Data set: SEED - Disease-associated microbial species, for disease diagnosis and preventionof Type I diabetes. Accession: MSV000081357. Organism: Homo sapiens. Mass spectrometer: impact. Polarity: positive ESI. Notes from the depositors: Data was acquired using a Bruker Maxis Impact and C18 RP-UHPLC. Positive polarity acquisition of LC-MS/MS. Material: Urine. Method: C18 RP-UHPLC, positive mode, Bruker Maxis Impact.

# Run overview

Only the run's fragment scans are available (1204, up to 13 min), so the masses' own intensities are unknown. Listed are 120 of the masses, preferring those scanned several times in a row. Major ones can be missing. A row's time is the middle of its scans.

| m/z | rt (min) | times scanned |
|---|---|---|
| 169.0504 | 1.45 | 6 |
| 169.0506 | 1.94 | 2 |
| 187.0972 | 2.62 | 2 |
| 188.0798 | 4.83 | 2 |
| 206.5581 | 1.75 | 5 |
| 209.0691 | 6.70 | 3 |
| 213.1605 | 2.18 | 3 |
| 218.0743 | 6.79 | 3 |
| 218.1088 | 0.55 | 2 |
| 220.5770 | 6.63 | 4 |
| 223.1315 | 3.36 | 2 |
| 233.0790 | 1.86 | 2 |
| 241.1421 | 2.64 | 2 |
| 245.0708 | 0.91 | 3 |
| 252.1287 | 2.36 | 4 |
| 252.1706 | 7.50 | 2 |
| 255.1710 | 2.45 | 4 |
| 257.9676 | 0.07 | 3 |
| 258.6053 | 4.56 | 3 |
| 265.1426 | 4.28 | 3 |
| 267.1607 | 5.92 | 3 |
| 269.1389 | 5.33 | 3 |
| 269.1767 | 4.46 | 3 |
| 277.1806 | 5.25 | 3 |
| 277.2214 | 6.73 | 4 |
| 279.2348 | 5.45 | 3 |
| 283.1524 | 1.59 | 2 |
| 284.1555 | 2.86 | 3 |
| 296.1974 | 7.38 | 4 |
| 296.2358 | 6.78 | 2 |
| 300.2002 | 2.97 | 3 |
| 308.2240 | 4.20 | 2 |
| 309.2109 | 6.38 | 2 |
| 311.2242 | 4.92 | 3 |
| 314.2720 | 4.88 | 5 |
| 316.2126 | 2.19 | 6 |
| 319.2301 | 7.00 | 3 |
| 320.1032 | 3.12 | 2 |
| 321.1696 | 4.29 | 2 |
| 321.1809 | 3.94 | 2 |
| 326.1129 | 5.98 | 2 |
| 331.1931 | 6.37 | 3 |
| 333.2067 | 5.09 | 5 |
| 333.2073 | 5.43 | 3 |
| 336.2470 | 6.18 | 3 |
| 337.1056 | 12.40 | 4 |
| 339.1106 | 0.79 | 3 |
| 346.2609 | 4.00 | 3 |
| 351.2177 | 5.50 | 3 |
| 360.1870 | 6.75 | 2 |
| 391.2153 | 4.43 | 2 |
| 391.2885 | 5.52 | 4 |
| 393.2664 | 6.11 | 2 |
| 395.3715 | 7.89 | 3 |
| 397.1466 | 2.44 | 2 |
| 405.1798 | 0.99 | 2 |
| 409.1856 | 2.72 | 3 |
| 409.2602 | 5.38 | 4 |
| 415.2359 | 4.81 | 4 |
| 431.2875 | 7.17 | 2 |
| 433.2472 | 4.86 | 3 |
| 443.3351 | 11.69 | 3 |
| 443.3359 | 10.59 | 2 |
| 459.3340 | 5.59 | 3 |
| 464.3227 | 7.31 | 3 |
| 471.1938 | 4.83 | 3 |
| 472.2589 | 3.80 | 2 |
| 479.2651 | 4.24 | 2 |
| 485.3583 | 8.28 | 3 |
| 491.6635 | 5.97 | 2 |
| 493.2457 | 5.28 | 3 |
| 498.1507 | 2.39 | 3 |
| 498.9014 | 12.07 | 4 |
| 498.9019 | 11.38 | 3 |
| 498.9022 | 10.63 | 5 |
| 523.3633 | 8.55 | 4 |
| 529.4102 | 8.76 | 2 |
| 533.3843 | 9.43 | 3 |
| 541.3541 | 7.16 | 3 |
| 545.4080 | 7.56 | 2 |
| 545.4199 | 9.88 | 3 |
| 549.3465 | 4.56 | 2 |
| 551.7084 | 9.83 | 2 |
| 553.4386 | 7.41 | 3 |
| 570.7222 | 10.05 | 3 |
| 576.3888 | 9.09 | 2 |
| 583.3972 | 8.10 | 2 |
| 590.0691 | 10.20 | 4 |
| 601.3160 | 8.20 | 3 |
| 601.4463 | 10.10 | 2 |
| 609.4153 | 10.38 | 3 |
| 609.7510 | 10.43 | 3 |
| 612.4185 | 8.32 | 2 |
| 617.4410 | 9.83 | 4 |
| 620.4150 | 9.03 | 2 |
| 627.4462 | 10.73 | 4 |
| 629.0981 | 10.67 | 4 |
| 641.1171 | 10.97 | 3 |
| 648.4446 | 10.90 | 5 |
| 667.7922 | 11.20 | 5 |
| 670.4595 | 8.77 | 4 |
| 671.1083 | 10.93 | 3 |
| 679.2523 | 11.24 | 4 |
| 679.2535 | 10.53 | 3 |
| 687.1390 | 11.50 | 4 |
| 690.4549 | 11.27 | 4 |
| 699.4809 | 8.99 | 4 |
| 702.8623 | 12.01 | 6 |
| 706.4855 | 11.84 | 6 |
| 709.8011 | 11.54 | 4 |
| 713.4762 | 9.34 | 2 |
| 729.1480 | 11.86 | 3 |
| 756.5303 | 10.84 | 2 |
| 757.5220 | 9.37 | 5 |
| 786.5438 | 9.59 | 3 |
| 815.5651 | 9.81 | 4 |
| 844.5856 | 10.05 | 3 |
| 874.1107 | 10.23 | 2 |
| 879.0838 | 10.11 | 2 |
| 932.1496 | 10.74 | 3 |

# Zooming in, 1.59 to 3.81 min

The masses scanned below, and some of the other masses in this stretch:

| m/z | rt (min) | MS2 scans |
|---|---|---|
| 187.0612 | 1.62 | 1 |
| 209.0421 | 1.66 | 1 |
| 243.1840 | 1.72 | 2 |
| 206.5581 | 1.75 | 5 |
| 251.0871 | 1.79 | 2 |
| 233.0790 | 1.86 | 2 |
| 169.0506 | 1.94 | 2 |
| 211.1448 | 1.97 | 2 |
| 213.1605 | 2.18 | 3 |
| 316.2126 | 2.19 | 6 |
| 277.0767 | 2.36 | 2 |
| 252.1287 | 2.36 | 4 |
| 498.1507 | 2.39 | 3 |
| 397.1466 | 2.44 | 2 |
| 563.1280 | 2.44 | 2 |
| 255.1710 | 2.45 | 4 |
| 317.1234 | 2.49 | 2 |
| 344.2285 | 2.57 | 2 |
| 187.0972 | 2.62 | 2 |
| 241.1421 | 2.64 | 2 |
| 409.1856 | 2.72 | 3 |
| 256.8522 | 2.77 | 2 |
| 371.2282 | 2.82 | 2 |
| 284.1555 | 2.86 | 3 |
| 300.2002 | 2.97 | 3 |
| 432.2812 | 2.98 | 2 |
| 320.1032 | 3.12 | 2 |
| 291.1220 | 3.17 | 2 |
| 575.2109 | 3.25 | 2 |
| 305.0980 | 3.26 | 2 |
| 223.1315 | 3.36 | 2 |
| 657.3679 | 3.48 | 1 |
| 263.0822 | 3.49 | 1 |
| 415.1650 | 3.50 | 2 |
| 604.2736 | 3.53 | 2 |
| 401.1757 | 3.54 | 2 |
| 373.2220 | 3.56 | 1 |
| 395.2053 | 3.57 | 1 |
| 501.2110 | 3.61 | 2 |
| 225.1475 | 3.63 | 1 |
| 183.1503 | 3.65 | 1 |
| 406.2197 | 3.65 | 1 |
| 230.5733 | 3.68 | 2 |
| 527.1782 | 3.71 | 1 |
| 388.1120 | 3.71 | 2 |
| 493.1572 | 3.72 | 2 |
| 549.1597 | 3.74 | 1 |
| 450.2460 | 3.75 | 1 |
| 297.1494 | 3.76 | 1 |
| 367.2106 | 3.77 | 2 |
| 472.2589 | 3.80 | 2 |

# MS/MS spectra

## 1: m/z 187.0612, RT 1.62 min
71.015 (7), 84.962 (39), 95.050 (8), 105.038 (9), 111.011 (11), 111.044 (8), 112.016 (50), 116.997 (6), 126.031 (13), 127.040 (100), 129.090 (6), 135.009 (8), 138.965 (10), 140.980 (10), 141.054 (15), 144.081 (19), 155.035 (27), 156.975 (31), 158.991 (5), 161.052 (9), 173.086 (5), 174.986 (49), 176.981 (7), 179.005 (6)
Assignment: Tentative composition C8H11O5+. This scan alone may not settle the call.
Peak formulas, by exact mass:
- 95.050: C6H7O+ (C2H4O4 lost)
- 111.044: C6H7O2+ (C2H4O3 lost)
- 127.040: C6H7O3+ (C2H4O2 lost)
- 141.054: C7H9O3+ (CH2O2 lost)
- 155.035: C7H7O4+ (CH4O lost)

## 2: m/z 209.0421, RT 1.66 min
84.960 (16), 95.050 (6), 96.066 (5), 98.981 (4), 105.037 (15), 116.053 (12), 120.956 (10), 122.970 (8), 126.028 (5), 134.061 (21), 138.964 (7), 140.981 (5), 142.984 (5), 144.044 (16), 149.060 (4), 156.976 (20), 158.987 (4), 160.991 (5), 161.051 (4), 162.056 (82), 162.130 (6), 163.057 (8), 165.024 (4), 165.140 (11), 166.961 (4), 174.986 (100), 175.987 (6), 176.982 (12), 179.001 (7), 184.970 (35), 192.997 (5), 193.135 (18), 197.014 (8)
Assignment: Tentative composition C8H10NaO5+. Another ion of the same compound would help confirm this. Much of the strong signal is not assigned to this ion.

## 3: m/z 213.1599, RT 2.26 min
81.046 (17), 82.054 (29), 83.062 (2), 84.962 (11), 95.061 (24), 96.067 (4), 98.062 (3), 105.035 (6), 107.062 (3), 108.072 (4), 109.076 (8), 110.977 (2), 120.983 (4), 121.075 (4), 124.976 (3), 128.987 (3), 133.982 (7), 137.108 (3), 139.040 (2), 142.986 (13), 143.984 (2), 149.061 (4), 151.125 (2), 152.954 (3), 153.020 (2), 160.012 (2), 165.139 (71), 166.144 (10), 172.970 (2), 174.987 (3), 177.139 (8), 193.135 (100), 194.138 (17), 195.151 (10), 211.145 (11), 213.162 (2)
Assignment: Ion C11H21N2O2+, likely [M+H]+ of C11H20N2O2; structure open.

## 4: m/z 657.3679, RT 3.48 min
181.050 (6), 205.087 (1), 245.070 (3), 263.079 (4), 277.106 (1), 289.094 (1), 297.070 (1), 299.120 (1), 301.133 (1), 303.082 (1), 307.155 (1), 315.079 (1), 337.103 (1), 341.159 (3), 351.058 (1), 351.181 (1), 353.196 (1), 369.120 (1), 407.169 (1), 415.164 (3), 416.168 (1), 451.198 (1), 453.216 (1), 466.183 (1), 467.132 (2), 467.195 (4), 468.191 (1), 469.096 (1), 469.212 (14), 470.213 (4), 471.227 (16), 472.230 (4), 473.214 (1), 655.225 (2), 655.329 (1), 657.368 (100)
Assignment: Tentative composition C28H58NaO15+. Another ion of the same compound would help confirm this.

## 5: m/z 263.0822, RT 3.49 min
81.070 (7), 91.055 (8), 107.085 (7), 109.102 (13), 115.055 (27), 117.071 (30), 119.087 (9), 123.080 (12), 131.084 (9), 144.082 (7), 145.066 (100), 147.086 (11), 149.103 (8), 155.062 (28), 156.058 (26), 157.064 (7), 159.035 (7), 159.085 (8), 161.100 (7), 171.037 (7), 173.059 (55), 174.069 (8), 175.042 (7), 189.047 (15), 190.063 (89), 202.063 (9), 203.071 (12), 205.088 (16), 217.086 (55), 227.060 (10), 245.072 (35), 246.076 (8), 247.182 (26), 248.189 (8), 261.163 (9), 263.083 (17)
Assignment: Candidate ion formulas, none certain: C16H11N2O2+, score 0.83; C14H16O3P+, score 0.17. Top candidate: [M+H]+ of C16H10N2O2. Assuming C16H11N2O2+: fragment formulas: 245.072 C16H9N2O+, 202.063 C15H8N+, 190.063 C14H8N+, 155.062 C10H7N2+, 115.055 C9H7+. Precursor loses H2O to 245.072, 2 H2O to 227.060.

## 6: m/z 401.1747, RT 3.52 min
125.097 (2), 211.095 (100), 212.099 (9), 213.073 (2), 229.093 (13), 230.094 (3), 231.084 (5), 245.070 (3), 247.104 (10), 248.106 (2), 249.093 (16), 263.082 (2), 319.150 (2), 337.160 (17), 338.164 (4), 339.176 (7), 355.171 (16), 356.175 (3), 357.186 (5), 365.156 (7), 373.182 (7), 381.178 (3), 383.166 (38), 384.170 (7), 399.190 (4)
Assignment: Candidate ion formulas, none certain: C18H29N2O6S+, score 0.26. Precursor loses H2O to 383.166, CH2O2 to 355.171, CH2O2 + H2O to 337.160.

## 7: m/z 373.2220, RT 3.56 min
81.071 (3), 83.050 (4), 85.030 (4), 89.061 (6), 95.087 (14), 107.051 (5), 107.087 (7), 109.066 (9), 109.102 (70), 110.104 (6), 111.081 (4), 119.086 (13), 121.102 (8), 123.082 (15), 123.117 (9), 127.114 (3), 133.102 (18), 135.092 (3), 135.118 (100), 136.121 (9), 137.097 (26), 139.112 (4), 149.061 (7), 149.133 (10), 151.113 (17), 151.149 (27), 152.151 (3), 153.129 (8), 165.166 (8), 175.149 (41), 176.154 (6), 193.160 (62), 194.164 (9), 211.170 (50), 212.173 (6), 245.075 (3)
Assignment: Ion C19H33O7+, likely [M+H]+ of C19H32O7; structure open. Class: Fatty Acyls. This scan alone may not settle the call.
Peak formulas, by exact mass:
- 89.061: C4H9O2+
- 95.087: C7H11+
- 107.051: C7H7O+
- 107.087: C8H11+
- 109.066: C7H9O+
- 109.102: C8H13+
- 111.081: C7H11O+
- 119.086: C9H11+
- 121.102: C9H13+
- 123.082: C8H11O+
- 123.117: C9H15+
- 133.102: C10H13+
- 135.118: C10H15+
- 137.097: C9H13O+
- 149.061: C9H9O2+
- 149.133: C11H17+
- 151.113: C10H15O+
- 151.149: C11H19+
- 153.129: C10H17O+
- 175.149: C13H19+ (C6H14O7 lost)
- 193.160: C13H21O+ (C6H12O6 lost)
- 211.170: C13H23O2+ (C6H10O5 lost)
Chance of each structure for C19H32O7 [M+H]+:
- CC1=CC(=O)CC(C)(C)C1CCC(C)OC1OC(CO)C(O)C(O)C1O (11%)
- none of these (89%)

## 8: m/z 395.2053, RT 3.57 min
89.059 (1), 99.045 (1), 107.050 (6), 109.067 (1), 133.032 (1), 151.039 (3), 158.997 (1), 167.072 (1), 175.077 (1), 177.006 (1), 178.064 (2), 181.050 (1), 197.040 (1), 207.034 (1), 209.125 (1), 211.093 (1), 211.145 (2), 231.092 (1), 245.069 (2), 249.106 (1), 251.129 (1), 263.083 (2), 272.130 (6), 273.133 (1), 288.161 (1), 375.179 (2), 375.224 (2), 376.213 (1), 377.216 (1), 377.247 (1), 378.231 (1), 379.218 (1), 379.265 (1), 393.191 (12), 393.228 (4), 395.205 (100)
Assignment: Appears at about the same time as scan 7, and together they fit one molecule, C19H32O7, as [M+H]+ there and [M+Na]+ here. The ion is then C19H32NaO7+.

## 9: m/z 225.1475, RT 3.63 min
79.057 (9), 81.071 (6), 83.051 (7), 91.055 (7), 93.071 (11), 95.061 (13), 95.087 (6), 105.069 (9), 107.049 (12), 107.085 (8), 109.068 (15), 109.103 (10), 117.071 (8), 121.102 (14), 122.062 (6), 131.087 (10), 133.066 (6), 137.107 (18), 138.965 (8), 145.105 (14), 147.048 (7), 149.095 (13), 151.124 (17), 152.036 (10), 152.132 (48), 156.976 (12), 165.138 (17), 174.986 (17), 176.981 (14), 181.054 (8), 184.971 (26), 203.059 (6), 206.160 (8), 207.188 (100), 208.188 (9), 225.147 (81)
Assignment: Tentative composition C13H21O3+. This scan alone may not settle the call. Much of the strong signal is not assigned to this ion.

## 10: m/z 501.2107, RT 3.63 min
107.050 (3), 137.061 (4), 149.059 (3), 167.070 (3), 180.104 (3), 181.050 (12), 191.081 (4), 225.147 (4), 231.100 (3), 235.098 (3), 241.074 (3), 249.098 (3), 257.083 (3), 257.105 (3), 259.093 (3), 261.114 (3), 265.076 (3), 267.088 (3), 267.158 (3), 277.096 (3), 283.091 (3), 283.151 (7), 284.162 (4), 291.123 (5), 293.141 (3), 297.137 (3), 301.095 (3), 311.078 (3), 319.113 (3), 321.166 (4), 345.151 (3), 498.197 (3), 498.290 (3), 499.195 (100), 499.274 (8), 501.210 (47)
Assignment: Tentative composition C25H34NaO9+. This scan alone may not settle the call.

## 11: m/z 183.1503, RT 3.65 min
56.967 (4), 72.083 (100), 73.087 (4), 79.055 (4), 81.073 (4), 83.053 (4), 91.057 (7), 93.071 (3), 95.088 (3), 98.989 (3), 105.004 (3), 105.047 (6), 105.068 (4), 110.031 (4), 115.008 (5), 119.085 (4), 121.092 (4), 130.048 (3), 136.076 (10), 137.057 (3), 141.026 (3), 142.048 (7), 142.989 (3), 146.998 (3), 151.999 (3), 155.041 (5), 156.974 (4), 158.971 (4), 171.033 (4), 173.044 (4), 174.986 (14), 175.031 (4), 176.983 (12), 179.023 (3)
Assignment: Tentative composition C10H19N2O+. This scan alone may not settle the call. Much of the strong signal is not assigned to this ion.

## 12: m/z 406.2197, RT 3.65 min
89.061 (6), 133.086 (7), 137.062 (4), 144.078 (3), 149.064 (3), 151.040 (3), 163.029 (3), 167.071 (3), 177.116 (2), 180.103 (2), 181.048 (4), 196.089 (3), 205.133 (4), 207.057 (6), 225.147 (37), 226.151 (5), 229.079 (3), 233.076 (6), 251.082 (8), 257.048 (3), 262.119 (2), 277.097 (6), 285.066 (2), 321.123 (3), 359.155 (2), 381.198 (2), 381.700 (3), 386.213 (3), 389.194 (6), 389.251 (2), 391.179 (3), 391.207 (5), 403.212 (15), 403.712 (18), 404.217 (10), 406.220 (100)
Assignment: Precursor loses NH3 to 389.194. Low-mass fragments fit 89.061 C4H9O2+. Possible markers: 89.061 (polyethylene glycol unit).

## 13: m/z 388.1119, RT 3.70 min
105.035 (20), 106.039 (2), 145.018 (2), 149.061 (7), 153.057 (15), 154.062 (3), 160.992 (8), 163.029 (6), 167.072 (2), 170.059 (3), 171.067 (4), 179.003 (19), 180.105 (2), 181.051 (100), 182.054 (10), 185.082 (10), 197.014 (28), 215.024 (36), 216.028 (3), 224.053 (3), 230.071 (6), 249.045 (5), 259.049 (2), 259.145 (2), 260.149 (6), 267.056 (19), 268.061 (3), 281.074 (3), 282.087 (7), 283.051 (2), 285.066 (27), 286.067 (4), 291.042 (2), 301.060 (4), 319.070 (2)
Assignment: No annotation.

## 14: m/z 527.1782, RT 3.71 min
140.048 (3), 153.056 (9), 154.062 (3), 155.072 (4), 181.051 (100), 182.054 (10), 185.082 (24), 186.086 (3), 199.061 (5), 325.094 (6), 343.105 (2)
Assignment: Tentatively COc1cc(C(=O)OCC2OC(Oc3cc(OC)c(OC)c(OC)c3)C(O)C(O)C2O)cc(OC)c1O or a related isomer (C24H30O13, [M+H]+). Class: Tannins.
Peak formulas, by exact mass:
- 153.056: C8H9O3+
- 155.072: C8H11O3+
- 181.051: C9H9O4+
- 185.082: C9H13O4+
- 199.061: C9H11O5+
- 325.094: C15H17O8+
Chance of each structure for C24H30O13 [M+H]+:
- COc1cc(C(=O)OCC2OC(Oc3cc(OC)c(OC)c(OC)c3)C(O)C(O)C2O)cc(OC)c1O (12%)
- COc1cc(OC)c(OC2OC(COC(=O)c3cc(OC)c(O)c(OC)c3)C(O)C(O)C2O)c(OC)c1 (in silico) (4%)
- none of these (84%)

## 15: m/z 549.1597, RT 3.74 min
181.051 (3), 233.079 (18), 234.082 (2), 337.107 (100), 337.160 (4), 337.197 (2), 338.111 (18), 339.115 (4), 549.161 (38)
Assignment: Elutes with scan 14, and the two masses fit one molecule, C24H30O13, as [M+H]+ there and [M+Na]+ here. Tentatively COc1cc(C(=O)OCC2OC(Oc3cc(OC)c(OC)c(OC)c3)C(O)C(O)C2O)cc(OC)c1O or a related isomer (C24H30O13, [M+Na]+). Another ion of the same compound would help confirm this.

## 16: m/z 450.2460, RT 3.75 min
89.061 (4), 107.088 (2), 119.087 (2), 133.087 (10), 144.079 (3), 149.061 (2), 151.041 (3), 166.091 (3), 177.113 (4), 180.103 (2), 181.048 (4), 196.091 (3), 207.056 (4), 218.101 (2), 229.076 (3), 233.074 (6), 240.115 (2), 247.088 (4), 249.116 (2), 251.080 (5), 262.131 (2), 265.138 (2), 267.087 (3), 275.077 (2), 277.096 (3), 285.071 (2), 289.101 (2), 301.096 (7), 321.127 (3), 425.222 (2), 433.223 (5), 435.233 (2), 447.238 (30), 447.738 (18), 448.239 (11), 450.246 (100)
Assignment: Precursor loses NH3 to 433.223. Low-mass fragments fit 89.061 C4H9O2+.

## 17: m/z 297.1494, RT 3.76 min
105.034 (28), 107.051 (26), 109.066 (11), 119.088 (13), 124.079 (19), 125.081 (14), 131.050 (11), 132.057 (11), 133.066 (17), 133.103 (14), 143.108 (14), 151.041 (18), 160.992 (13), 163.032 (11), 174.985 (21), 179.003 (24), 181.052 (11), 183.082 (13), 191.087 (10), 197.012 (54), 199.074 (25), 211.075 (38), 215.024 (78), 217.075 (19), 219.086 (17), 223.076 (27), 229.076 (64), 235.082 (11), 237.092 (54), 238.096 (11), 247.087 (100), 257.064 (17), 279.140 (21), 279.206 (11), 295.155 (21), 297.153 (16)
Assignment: The ion is C19H21O3+. This scan alone may not settle the call. Much of the strong signal is not assigned to this ion.

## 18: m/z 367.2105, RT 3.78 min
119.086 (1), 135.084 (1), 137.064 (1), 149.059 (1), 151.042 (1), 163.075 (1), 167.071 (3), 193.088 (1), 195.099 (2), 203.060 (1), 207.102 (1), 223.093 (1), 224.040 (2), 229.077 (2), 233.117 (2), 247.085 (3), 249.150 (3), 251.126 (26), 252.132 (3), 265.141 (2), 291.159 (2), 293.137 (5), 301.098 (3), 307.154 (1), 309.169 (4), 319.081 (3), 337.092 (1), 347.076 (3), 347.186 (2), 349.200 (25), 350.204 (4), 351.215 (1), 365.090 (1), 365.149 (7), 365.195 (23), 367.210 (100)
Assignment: Ion C18H32NaO6+, likely [M+Na]+ of C18H32O6; structure open. This scan alone may not settle the call.
Peak formulas, by exact mass:
- 119.086: C9H11+
- 167.071: C9H11O3+
- 193.088: C11H13O3+
- 195.099: C9H16NaO3+ (C9H16O3 lost)
- 207.102: C10H16NaO3+ (C8H16O3 lost)
- 223.093: C10H16NaO4+ (C8H16O2 lost)
- 233.117: C12H18NaO3+ (C6H14O3 lost)
- 249.150: C15H21O3+
- 251.126: C12H20NaO4+ (C6H12O2 lost)
- 293.137: C14H22NaO5+ (C4H10O lost)
- 307.154: C15H24NaO5+ (C3H8O lost)
- 349.200: C18H30NaO5+ (H2O lost)
- 367.210: precursor

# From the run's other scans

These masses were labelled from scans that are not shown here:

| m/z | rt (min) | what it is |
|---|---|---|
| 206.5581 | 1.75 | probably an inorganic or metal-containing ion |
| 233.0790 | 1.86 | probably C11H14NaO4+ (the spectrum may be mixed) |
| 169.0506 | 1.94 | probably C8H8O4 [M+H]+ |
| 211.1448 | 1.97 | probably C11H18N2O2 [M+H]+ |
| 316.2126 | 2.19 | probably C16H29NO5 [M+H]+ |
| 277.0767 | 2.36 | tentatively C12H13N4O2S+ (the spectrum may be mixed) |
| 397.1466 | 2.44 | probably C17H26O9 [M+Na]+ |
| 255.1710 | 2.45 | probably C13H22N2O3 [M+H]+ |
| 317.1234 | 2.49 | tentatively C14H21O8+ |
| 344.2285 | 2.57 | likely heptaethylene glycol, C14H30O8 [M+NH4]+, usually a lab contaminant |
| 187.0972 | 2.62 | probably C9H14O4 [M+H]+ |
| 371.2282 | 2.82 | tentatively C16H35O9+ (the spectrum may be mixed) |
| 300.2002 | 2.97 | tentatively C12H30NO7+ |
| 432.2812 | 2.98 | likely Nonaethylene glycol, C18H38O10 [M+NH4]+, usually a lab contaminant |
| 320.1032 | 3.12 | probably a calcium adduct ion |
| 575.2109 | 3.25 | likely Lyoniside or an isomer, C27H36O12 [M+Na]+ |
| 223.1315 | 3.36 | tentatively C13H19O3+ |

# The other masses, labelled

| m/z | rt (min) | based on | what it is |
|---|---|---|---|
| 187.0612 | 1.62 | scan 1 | tentatively C8H11O5+ |
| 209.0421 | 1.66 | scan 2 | tentatively C8H10NaO5+ (the spectrum may be mixed) |
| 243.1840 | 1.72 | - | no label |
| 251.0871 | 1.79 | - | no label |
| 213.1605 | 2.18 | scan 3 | probably C11H20N2O2 [M+H]+ |
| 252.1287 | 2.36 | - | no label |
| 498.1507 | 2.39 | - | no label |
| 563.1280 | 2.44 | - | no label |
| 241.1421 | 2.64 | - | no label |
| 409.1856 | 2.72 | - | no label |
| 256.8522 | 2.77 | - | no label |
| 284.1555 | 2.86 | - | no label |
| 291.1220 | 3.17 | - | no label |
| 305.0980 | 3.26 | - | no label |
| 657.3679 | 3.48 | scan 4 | tentatively C28H58NaO15+ |
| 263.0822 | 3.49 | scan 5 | no label |
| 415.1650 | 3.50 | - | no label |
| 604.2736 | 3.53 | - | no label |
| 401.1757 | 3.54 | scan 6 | no label |
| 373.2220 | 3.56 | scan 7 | probably C19H32O7 [M+H]+ |
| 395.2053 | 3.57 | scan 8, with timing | probably [M+Na]+ of the molecule that gives 373.2220 (C19H32O7) |
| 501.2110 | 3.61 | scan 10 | tentatively C25H34NaO9+ |
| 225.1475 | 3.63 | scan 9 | tentatively C13H21O3+ (the spectrum may be mixed) |
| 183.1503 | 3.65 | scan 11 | tentatively C10H19N2O+ (the spectrum may be mixed) |
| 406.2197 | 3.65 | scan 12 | no label |
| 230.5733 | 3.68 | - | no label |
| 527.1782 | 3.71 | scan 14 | tentatively COc1cc(C(=O)OCC2OC(Oc3cc(OC)c(OC)c(OC)c3)C(O)C(O)C2O)cc(OC)c1O or an isomer, C24H30O13 [M+H]+ |
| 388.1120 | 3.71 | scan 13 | no label |
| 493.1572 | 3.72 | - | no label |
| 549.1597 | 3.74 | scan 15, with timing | probably [M+Na]+ of the molecule that gives 527.1782 (C24H30O13) |
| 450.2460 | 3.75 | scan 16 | no label |
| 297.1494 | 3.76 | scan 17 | probably C19H21O3+ (the spectrum may be mixed) |
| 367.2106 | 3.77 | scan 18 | probably C18H32O6 [M+Na]+ |
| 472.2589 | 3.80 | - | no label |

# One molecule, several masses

- At 3.56 min, 2 masses probably come from one molecule, C19H32O7: 373.2220 [M+H]+ and 395.2053 [M+Na]+.
- At 3.71 min, 2 masses probably come from one molecule, tentatively COc1cc(C(=O)OCC2OC(Oc3cc(OC)c(OC)c(OC)c3)C(O)C(O)C2O)cc(OC)c1O or an isomer (C24H30O13): 527.1782 [M+H]+ and 549.1597 [M+Na]+.